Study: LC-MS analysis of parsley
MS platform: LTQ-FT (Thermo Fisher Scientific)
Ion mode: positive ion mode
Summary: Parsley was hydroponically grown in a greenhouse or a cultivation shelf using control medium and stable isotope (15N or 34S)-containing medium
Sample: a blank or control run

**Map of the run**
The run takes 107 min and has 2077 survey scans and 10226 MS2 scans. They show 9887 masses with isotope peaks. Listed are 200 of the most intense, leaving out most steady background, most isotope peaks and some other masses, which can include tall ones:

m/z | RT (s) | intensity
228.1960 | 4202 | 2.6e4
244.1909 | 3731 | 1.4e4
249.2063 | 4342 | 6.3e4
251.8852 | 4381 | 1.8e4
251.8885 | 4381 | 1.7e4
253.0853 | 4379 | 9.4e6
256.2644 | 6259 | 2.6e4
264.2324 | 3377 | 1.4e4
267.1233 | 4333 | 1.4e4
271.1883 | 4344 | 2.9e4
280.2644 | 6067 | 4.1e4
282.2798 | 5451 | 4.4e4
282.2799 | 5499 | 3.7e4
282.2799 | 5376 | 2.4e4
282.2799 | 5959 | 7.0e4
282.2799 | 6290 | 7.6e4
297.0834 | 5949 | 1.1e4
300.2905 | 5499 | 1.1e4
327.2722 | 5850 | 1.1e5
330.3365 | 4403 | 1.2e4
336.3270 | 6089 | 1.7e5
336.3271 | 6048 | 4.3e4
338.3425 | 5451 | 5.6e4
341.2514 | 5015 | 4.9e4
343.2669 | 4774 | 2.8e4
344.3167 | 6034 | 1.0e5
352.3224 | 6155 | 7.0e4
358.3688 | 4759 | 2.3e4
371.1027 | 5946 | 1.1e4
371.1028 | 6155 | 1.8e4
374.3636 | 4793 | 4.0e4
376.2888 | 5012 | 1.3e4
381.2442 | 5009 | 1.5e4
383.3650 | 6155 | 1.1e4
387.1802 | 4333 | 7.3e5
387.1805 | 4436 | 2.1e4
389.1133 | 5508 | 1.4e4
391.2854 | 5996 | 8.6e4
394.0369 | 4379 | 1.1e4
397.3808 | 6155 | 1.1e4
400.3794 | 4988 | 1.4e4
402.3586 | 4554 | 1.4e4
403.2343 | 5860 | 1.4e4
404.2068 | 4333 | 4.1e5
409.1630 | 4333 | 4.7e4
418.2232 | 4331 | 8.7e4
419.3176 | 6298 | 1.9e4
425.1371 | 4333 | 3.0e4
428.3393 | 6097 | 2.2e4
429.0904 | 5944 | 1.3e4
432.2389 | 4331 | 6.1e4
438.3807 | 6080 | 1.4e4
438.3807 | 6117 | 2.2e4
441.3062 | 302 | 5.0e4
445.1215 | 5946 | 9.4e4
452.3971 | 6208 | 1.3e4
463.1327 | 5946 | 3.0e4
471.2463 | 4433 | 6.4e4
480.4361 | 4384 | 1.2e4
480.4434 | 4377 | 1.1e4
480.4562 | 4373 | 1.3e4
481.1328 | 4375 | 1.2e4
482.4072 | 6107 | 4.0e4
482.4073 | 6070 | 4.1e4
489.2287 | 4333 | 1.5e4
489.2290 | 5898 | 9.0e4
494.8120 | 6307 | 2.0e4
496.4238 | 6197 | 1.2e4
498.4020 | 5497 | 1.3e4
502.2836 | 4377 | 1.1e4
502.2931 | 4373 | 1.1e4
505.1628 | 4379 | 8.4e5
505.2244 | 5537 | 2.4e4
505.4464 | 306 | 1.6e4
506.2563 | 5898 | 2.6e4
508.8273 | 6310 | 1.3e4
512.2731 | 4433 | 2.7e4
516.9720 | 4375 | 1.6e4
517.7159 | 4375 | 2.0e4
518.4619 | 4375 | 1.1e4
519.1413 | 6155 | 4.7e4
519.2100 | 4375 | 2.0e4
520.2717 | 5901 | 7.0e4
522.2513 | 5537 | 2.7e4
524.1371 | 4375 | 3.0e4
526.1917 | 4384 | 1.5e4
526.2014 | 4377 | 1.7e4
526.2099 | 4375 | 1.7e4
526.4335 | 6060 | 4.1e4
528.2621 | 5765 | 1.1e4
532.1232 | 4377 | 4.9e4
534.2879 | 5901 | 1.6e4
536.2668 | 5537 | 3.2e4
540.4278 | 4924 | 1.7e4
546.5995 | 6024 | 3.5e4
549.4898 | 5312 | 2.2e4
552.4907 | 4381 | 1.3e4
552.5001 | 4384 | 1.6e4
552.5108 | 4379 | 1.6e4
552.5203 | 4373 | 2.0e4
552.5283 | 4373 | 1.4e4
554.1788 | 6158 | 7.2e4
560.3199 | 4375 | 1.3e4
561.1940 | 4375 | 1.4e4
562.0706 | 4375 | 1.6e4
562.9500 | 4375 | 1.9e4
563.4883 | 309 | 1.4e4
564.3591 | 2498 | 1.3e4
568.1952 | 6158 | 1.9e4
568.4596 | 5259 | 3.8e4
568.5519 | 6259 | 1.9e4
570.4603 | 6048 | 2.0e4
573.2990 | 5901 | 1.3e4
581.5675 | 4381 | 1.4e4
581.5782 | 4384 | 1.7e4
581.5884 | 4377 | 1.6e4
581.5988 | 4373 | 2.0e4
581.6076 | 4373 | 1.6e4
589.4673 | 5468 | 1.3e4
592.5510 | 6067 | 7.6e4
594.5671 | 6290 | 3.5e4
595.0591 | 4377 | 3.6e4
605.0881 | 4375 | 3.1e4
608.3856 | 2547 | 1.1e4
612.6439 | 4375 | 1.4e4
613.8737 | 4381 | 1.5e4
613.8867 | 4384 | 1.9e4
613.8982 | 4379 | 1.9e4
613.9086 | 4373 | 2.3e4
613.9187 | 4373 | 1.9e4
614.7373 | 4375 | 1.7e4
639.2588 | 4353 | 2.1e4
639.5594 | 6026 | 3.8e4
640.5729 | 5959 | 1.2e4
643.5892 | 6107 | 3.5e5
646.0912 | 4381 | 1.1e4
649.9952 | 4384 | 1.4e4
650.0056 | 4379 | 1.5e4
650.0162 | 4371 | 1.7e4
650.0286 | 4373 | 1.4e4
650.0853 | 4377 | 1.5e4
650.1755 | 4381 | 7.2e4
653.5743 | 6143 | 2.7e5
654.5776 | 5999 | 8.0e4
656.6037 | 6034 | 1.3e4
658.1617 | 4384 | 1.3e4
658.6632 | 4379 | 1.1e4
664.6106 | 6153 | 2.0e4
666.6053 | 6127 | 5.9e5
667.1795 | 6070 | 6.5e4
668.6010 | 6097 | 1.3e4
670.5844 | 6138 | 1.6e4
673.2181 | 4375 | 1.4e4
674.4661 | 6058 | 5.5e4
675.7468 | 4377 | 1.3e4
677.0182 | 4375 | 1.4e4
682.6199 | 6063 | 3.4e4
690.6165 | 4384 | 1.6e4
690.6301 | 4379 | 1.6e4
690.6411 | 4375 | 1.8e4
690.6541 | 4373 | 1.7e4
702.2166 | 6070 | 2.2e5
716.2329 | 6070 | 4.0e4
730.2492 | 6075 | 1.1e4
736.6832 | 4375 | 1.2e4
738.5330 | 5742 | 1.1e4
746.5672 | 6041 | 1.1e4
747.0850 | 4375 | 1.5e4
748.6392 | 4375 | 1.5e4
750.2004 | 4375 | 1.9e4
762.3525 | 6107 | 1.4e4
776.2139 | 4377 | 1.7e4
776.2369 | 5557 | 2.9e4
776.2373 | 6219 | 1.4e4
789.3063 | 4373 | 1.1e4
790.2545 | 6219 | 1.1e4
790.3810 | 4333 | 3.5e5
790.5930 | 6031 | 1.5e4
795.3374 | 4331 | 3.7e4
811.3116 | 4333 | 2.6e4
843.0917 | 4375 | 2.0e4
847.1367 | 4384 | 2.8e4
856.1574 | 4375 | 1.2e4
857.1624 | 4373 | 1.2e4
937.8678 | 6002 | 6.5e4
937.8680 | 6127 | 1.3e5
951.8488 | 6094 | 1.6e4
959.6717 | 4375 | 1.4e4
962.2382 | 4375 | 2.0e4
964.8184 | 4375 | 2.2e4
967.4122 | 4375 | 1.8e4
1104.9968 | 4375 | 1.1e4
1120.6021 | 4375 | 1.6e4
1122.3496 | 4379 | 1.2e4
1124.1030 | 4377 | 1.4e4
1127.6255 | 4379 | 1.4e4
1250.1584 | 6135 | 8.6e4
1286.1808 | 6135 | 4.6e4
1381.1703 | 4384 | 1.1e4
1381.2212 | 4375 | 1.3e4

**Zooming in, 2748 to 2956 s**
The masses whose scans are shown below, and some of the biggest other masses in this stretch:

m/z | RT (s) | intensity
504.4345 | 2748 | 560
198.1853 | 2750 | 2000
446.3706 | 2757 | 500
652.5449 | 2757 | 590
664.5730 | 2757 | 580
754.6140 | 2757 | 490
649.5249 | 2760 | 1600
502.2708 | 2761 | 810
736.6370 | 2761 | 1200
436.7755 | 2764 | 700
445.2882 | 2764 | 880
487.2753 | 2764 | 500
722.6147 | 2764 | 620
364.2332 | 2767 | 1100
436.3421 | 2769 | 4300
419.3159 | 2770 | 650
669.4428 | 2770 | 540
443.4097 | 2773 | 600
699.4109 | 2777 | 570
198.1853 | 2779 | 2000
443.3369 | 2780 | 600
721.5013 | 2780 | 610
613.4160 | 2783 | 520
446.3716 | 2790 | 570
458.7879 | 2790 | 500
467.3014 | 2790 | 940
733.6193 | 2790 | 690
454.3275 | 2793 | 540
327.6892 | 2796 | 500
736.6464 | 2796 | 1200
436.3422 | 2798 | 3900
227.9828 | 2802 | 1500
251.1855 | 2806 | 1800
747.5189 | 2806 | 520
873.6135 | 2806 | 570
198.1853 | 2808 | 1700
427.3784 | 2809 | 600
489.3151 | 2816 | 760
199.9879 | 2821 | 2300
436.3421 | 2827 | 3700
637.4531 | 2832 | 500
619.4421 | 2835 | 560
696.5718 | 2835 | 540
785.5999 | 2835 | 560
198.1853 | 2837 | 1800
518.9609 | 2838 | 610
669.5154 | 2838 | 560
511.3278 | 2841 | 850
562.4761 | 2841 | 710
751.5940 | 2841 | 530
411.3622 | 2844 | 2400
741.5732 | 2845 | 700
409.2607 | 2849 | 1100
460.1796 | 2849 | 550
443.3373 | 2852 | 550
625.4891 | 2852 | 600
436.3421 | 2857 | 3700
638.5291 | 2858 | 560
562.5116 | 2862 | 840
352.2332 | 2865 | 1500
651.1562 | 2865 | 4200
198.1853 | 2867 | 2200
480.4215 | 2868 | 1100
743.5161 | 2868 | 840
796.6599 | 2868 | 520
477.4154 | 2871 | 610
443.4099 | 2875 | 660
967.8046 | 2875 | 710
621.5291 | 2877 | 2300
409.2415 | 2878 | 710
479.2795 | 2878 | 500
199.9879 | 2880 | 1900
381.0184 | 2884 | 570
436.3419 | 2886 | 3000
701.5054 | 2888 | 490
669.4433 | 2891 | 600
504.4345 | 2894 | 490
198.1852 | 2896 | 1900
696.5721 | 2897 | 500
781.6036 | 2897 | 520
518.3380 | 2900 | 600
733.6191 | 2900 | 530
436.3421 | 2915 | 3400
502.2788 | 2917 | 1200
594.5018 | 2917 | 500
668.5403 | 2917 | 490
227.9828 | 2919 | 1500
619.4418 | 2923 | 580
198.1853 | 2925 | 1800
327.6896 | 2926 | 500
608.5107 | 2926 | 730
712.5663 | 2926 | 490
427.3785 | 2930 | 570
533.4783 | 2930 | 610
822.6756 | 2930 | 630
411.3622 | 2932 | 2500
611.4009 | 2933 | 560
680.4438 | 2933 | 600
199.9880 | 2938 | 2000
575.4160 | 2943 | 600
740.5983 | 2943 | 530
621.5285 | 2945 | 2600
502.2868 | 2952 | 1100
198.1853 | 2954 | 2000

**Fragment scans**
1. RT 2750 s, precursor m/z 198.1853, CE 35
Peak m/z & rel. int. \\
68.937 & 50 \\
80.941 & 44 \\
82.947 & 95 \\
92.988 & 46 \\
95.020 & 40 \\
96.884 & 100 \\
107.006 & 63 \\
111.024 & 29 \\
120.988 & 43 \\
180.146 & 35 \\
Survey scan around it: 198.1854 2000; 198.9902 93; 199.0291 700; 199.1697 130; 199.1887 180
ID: Best ion formula, uncertain: C12H24NO+. Much of the strong signal is not assigned to this ion.

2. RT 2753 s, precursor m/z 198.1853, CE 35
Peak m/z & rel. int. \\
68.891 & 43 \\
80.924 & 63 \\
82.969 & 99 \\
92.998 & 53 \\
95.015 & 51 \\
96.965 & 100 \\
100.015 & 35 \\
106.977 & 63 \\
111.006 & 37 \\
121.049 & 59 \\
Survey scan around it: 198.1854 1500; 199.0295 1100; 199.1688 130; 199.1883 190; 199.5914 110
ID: Best ion formula, uncertain: C12H24NO+. Much of the strong signal is not assigned to this ion.

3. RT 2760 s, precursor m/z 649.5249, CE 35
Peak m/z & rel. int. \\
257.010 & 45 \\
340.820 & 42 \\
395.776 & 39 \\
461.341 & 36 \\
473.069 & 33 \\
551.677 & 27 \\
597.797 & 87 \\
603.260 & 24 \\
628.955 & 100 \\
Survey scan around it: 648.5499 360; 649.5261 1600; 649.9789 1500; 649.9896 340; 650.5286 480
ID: Likely inorganic or metal-containing ion. Estimated probability 0.65. The spectrum may be mixed.

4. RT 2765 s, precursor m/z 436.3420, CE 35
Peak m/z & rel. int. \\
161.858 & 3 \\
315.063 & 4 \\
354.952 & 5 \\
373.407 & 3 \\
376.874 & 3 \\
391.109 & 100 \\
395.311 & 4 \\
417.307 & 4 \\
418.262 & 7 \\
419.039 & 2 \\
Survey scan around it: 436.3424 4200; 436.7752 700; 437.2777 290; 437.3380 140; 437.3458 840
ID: Best ion formula, uncertain: C26H46NO4+. Much of the strong signal is not assigned to this ion.

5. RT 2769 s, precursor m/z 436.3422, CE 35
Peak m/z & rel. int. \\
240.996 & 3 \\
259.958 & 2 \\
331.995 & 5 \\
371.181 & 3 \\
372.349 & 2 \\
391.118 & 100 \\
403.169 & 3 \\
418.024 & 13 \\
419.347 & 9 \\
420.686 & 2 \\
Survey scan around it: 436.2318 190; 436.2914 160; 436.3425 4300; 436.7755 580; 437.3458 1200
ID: Best ion formula, uncertain: C26H46NO4+. Much of the strong signal is not assigned to this ion.

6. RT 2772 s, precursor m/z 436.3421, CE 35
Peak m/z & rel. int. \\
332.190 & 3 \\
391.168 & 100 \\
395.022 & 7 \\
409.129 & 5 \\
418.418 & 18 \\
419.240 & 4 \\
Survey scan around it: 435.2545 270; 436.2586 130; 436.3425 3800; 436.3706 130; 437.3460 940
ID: Best ion formula, uncertain: C26H46NO4+. Much of the strong signal is not assigned to this ion.

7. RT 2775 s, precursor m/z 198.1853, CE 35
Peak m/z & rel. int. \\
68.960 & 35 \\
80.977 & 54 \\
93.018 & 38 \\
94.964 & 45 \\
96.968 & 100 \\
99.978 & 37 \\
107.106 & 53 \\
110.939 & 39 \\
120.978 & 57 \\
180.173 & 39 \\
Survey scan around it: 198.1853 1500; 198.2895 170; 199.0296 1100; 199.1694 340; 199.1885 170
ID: Best ion formula, uncertain: C12H24NO+. Much of the strong signal is not assigned to this ion.

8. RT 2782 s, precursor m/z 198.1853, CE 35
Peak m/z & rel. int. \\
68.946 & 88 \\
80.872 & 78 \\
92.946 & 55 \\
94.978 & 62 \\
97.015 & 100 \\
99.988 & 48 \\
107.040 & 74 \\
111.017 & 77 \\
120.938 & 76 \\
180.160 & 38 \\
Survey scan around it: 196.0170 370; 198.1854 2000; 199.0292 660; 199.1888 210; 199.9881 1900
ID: Best ion formula, uncertain: C12H24NO+. Much of the strong signal is not assigned to this ion.

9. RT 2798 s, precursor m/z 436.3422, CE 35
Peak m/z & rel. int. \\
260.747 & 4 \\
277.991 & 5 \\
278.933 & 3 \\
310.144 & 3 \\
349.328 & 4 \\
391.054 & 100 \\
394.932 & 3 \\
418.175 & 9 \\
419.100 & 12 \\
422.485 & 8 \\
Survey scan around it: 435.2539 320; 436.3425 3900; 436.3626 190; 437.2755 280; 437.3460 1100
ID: Best ion formula, uncertain: C26H46NO4+. Much of the strong signal is not assigned to this ion.

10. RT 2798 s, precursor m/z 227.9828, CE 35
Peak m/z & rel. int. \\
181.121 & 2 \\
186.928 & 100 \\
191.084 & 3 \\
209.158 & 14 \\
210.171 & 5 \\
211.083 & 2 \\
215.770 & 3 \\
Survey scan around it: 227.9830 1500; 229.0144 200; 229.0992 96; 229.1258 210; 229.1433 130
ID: Likely inorganic or metal-containing ion. Estimated probability 0.80.

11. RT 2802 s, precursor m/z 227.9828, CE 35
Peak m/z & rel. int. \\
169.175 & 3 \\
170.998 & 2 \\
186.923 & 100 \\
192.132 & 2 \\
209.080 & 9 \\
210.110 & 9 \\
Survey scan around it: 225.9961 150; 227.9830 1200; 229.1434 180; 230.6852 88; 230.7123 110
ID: Likely inorganic or metal-containing ion. A better scan would help confirm this. Estimated probability 0.78.

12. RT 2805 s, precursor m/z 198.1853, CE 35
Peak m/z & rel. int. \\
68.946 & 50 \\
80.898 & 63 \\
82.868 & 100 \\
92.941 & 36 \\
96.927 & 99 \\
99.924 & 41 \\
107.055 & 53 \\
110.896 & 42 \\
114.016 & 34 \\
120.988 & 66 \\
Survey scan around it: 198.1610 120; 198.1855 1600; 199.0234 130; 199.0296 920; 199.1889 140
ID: Best ion formula, uncertain: C12H24NO+. Much of the strong signal is not assigned to this ion.

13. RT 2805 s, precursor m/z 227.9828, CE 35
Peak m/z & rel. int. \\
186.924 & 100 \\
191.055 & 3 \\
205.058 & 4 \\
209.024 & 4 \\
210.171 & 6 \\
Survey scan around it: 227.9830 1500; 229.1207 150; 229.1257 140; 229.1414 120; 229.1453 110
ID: Likely inorganic or metal-containing ion. A better scan would help confirm this. Estimated probability 0.78.

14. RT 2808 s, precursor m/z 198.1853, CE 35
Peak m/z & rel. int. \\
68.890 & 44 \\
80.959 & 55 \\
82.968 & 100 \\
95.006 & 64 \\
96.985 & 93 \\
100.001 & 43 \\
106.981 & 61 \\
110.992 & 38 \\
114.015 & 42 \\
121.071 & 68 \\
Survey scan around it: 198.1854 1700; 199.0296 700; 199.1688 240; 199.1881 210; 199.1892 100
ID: Best ion formula, uncertain: C12H24NO+. Much of the strong signal is not assigned to this ion.

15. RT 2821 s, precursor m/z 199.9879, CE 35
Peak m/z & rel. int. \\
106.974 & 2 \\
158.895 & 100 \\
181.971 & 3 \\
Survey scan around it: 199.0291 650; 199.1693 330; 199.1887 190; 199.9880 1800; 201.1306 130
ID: Likely inorganic or metal-containing ion. Estimated probability 0.65.

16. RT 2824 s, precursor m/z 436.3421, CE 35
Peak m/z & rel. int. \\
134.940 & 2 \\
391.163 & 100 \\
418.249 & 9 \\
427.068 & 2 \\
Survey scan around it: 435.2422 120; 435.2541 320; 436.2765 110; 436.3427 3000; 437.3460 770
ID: Best ion formula, uncertain: C26H46NO4+. Much of the strong signal is not assigned to this ion.

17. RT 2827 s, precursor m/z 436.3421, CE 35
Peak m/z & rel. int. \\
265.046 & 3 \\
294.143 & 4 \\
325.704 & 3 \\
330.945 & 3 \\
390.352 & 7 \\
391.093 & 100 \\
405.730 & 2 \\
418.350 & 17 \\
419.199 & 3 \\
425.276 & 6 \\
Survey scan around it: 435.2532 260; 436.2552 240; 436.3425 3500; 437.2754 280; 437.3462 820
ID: Best ion formula, uncertain: C26H46NO4+. Much of the strong signal is not assigned to this ion.

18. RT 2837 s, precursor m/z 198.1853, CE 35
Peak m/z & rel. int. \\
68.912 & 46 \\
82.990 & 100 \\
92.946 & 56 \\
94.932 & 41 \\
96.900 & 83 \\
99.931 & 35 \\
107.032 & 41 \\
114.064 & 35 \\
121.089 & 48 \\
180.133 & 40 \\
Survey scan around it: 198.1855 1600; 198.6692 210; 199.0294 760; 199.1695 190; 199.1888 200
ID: Best ion formula, uncertain: C12H24NO+. Much of the strong signal is not assigned to this ion.

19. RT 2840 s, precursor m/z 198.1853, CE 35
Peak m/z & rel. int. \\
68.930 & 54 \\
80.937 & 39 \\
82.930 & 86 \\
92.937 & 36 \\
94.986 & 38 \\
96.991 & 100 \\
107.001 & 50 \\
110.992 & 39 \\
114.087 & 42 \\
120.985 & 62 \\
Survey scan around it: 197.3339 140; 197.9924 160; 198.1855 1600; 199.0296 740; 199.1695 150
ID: Best ion formula, uncertain: C12H24NO+. Much of the strong signal is not assigned to this ion.

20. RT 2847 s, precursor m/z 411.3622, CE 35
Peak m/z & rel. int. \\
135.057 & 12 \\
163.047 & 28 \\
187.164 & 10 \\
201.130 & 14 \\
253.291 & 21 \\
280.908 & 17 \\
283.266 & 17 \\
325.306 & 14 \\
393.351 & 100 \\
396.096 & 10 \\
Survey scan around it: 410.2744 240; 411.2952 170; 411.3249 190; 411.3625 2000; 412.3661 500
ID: Best ion formula, uncertain: C29H47O+. Much of the strong signal is not assigned to this ion.

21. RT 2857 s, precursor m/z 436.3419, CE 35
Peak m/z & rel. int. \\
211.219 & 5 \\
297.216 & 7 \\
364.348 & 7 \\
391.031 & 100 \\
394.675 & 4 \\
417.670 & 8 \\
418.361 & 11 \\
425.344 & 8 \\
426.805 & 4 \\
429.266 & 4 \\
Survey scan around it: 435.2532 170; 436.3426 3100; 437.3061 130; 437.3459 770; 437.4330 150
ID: Best ion formula, uncertain: C26H46NO4+. Much of the strong signal is not assigned to this ion.

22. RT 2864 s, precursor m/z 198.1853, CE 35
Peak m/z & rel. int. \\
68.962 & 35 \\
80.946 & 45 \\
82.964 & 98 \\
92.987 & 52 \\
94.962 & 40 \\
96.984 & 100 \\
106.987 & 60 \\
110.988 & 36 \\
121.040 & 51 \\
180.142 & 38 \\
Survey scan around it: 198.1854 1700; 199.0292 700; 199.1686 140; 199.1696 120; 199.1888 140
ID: Best ion formula, uncertain: C12H24NO+. Much of the strong signal is not assigned to this ion.

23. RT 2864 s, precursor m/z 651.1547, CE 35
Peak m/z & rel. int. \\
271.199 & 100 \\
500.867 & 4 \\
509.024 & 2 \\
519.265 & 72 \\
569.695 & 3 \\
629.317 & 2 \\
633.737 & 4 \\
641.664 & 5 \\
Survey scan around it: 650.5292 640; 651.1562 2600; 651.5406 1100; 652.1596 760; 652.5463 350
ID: Best ion formula, uncertain: C29H31O17+. A better scan would help confirm this. Much of the strong signal is not assigned to this ion. The spectrum may be mixed.

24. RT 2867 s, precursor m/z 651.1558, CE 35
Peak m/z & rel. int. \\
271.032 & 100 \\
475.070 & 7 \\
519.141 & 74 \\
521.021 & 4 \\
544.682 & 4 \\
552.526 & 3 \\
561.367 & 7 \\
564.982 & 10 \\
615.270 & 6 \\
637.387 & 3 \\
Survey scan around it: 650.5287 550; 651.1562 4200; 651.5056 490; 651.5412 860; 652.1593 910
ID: Best ion formula, uncertain: C29H31O17+. A better scan would help confirm this.

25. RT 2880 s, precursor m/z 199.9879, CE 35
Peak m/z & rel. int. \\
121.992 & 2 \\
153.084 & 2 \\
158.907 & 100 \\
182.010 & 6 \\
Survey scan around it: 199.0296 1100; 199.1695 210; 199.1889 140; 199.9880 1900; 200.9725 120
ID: Likely inorganic or metal-containing ion. Estimated probability 0.65.

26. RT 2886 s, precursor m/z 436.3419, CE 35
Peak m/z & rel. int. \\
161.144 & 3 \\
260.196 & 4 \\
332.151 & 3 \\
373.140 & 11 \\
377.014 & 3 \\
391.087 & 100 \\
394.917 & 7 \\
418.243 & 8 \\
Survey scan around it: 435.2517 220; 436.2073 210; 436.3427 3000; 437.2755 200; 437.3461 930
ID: Best ion formula, uncertain: C26H46NO4+. Much of the strong signal is not assigned to this ion.

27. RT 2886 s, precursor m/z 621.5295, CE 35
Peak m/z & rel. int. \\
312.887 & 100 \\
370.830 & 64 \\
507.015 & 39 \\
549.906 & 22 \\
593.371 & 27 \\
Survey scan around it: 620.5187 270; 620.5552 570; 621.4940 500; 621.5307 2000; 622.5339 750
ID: Likely inorganic or metal-containing ion. Estimated probability 0.65.

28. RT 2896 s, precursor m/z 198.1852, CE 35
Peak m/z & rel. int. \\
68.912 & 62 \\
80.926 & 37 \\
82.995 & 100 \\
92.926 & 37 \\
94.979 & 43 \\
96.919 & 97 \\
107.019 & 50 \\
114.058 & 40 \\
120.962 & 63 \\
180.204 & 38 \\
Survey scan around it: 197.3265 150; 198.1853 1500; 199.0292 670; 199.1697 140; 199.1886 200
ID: Best ion formula, uncertain: C12H24NO+. Much of the strong signal is not assigned to this ion.

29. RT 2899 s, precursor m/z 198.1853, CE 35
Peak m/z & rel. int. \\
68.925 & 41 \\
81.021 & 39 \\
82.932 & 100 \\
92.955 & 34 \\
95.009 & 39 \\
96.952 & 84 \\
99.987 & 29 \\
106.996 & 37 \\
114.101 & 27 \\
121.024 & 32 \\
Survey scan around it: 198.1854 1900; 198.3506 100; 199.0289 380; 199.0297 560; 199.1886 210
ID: Best ion formula, uncertain: C12H24NO+. Much of the strong signal is not assigned to this ion.

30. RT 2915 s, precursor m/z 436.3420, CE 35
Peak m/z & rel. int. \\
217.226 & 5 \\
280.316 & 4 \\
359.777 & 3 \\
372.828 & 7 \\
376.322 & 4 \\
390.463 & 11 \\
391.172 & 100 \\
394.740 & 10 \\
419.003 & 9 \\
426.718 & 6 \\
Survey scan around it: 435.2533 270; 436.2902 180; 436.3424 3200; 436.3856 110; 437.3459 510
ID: Best ion formula, uncertain: C26H46NO4+. Much of the strong signal is not assigned to this ion.

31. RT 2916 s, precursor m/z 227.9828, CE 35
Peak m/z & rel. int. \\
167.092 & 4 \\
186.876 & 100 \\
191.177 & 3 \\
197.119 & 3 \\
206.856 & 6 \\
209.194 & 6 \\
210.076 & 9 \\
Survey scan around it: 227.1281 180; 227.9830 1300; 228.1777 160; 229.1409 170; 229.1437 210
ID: Likely inorganic or metal-containing ion. A better scan would help confirm this. Estimated probability 0.78.

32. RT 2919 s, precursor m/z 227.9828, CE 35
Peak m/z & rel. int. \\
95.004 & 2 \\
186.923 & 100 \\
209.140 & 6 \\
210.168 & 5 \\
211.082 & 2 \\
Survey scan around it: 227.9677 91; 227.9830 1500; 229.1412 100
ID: Likely inorganic or metal-containing ion. Estimated probability 0.80.

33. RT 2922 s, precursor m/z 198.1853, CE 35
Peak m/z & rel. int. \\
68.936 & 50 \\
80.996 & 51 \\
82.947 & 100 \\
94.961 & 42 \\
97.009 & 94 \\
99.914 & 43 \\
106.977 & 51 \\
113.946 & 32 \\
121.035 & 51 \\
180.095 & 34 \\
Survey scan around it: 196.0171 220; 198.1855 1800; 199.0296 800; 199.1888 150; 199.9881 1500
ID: Best ion formula, uncertain: C12H24NO+. Much of the strong signal is not assigned to this ion.

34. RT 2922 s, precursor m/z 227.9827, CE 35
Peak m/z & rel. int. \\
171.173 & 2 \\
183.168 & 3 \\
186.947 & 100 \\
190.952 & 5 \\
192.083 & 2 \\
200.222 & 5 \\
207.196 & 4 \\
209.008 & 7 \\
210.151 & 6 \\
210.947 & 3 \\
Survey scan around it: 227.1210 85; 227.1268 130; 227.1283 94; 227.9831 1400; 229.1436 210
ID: Likely inorganic or metal-containing ion. A better scan would help confirm this. Estimated probability 0.78.

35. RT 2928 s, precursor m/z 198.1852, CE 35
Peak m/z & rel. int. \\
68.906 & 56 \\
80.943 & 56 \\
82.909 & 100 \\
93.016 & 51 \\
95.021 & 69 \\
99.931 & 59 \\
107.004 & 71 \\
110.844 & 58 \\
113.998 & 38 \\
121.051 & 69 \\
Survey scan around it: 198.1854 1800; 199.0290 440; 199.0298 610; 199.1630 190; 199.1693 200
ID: Best ion formula, uncertain: C12H24NO+. Much of the strong signal is not assigned to this ion.

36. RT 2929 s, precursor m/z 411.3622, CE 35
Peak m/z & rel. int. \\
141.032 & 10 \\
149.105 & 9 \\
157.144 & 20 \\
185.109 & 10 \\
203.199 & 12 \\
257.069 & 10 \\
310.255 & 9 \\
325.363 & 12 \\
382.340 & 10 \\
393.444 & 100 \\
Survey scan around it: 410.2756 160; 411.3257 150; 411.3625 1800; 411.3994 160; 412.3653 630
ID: Mass differences fit C3H2O3 to 325.363.

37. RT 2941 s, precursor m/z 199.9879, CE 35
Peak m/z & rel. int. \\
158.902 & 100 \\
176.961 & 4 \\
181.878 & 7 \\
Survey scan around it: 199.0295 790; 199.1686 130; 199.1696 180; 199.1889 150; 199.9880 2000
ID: Likely inorganic or metal-containing ion. Estimated probability 0.65.

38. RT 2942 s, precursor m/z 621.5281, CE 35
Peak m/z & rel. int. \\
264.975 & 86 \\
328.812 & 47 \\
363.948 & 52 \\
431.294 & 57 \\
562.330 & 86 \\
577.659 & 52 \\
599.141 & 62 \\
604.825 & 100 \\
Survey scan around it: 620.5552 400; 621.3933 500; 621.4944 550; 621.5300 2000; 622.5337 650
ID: Likely inorganic or metal-containing ion. Estimated probability 0.65.

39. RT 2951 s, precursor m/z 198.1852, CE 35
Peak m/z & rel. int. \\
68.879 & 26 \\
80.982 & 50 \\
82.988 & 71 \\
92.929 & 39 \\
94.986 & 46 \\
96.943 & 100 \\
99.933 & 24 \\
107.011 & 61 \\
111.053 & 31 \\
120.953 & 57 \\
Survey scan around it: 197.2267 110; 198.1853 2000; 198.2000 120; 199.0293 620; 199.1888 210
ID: Best ion formula, uncertain: C12H24NO+. Much of the strong signal is not assigned to this ion.

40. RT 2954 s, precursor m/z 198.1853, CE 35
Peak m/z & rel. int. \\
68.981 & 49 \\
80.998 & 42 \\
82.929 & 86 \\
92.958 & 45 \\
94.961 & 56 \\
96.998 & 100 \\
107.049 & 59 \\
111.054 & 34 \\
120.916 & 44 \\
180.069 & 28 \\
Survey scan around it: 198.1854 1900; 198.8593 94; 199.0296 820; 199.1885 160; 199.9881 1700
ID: Best ion formula, uncertain: C12H24NO+. Much of the strong signal is not assigned to this ion.

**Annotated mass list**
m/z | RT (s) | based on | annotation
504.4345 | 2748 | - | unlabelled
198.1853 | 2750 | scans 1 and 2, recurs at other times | tentatively C12H24NO+ (the spectrum may be mixed) (perhaps background, or a peak's tail)
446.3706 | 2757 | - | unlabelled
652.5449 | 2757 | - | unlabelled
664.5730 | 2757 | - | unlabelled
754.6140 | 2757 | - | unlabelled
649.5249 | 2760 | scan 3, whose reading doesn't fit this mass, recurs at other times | unlabelled (perhaps background, or a peak's tail)
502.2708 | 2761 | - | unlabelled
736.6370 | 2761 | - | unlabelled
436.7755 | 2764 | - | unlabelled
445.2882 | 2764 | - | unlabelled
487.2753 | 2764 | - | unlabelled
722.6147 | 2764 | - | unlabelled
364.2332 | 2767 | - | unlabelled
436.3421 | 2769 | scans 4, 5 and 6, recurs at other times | tentatively C26H46NO4+ (the spectrum may be mixed) (perhaps background, or a peak's tail)
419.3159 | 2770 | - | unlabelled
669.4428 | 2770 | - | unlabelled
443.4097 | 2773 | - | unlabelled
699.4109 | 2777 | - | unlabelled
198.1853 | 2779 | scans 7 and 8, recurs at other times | tentatively C12H24NO+ (the spectrum may be mixed) (perhaps background, or a peak's tail)
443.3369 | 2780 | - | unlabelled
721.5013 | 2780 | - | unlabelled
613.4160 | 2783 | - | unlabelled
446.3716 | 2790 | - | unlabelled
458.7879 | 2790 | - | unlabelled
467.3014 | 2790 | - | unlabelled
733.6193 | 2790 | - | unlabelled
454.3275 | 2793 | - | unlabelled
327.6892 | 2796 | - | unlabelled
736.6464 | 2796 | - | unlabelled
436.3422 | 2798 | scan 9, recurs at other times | tentatively C26H46NO4+ (the spectrum may be mixed) (perhaps background, or a peak's tail)
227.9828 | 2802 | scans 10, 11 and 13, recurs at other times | probably an inorganic or metal-containing ion (perhaps background, or a peak's tail)
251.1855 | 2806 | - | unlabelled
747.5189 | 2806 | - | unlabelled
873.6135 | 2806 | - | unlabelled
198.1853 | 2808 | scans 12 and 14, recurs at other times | tentatively C12H24NO+ (the spectrum may be mixed) (perhaps background, or a peak's tail)
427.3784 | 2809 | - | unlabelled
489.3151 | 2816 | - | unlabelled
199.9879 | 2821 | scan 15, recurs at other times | probably an inorganic or metal-containing ion (perhaps background, or a peak's tail)
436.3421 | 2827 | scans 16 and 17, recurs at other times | tentatively C26H46NO4+ (the spectrum may be mixed) (perhaps background, or a peak's tail)
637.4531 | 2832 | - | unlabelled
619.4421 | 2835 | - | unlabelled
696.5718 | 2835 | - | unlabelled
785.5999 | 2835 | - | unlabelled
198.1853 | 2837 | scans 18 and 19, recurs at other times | tentatively C12H24NO+ (the spectrum may be mixed) (perhaps background, or a peak's tail)
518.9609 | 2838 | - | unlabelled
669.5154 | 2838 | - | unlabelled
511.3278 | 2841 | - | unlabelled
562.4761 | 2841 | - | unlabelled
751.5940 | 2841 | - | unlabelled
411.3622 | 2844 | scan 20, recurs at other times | tentatively C29H47O+ (the spectrum may be mixed) (perhaps background, or a peak's tail)
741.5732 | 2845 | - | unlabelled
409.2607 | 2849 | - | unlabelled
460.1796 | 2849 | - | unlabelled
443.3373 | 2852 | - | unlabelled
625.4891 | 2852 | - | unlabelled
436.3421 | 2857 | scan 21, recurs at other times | tentatively C26H46NO4+ (the spectrum may be mixed) (perhaps background, or a peak's tail)
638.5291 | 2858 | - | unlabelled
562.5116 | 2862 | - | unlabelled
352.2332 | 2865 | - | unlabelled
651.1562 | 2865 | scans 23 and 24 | tentatively C29H31O17+ (the spectrum may be mixed)
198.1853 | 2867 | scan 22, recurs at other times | tentatively C12H24NO+ (the spectrum may be mixed) (perhaps background, or a peak's tail)
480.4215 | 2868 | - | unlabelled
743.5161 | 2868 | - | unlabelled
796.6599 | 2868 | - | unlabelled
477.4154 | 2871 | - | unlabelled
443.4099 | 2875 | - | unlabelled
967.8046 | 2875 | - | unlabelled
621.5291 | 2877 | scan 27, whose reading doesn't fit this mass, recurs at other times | unlabelled (perhaps background, or a peak's tail)
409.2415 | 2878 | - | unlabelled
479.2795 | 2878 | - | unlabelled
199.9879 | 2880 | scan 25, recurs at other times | probably an inorganic or metal-containing ion (perhaps background, or a peak's tail)
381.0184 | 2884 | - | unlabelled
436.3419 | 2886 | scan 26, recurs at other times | tentatively C26H46NO4+ (the spectrum may be mixed) (perhaps background, or a peak's tail)
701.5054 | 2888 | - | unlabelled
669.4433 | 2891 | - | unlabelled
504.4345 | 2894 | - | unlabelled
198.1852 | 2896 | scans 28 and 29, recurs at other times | tentatively C12H24NO+ (the spectrum may be mixed) (perhaps background, or a peak's tail)
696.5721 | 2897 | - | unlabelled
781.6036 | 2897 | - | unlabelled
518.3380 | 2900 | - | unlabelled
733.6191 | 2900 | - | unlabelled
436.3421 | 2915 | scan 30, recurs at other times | tentatively C26H46NO4+ (the spectrum may be mixed) (perhaps background, or a peak's tail)
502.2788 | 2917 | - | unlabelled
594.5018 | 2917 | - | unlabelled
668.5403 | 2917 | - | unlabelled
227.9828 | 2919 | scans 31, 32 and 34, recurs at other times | probably an inorganic or metal-containing ion (perhaps background, or a peak's tail)
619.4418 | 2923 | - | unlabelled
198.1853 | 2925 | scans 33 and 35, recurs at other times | tentatively C12H24NO+ (the spectrum may be mixed) (perhaps background, or a peak's tail)
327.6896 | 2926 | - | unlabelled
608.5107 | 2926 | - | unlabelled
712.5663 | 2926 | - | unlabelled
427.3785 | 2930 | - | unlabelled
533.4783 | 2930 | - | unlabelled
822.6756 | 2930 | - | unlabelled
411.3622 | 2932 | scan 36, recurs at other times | unlabelled (perhaps background, or a peak's tail)
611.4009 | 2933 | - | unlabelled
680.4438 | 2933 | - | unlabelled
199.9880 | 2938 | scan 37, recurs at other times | probably an inorganic or metal-containing ion (perhaps background, or a peak's tail)
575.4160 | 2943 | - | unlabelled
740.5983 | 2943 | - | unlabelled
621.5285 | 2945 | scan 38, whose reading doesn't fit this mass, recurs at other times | unlabelled (perhaps background, or a peak's tail)
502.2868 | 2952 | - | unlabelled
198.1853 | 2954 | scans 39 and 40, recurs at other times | tentatively C12H24NO+ (the spectrum may be mixed) (perhaps background, or a peak's tail)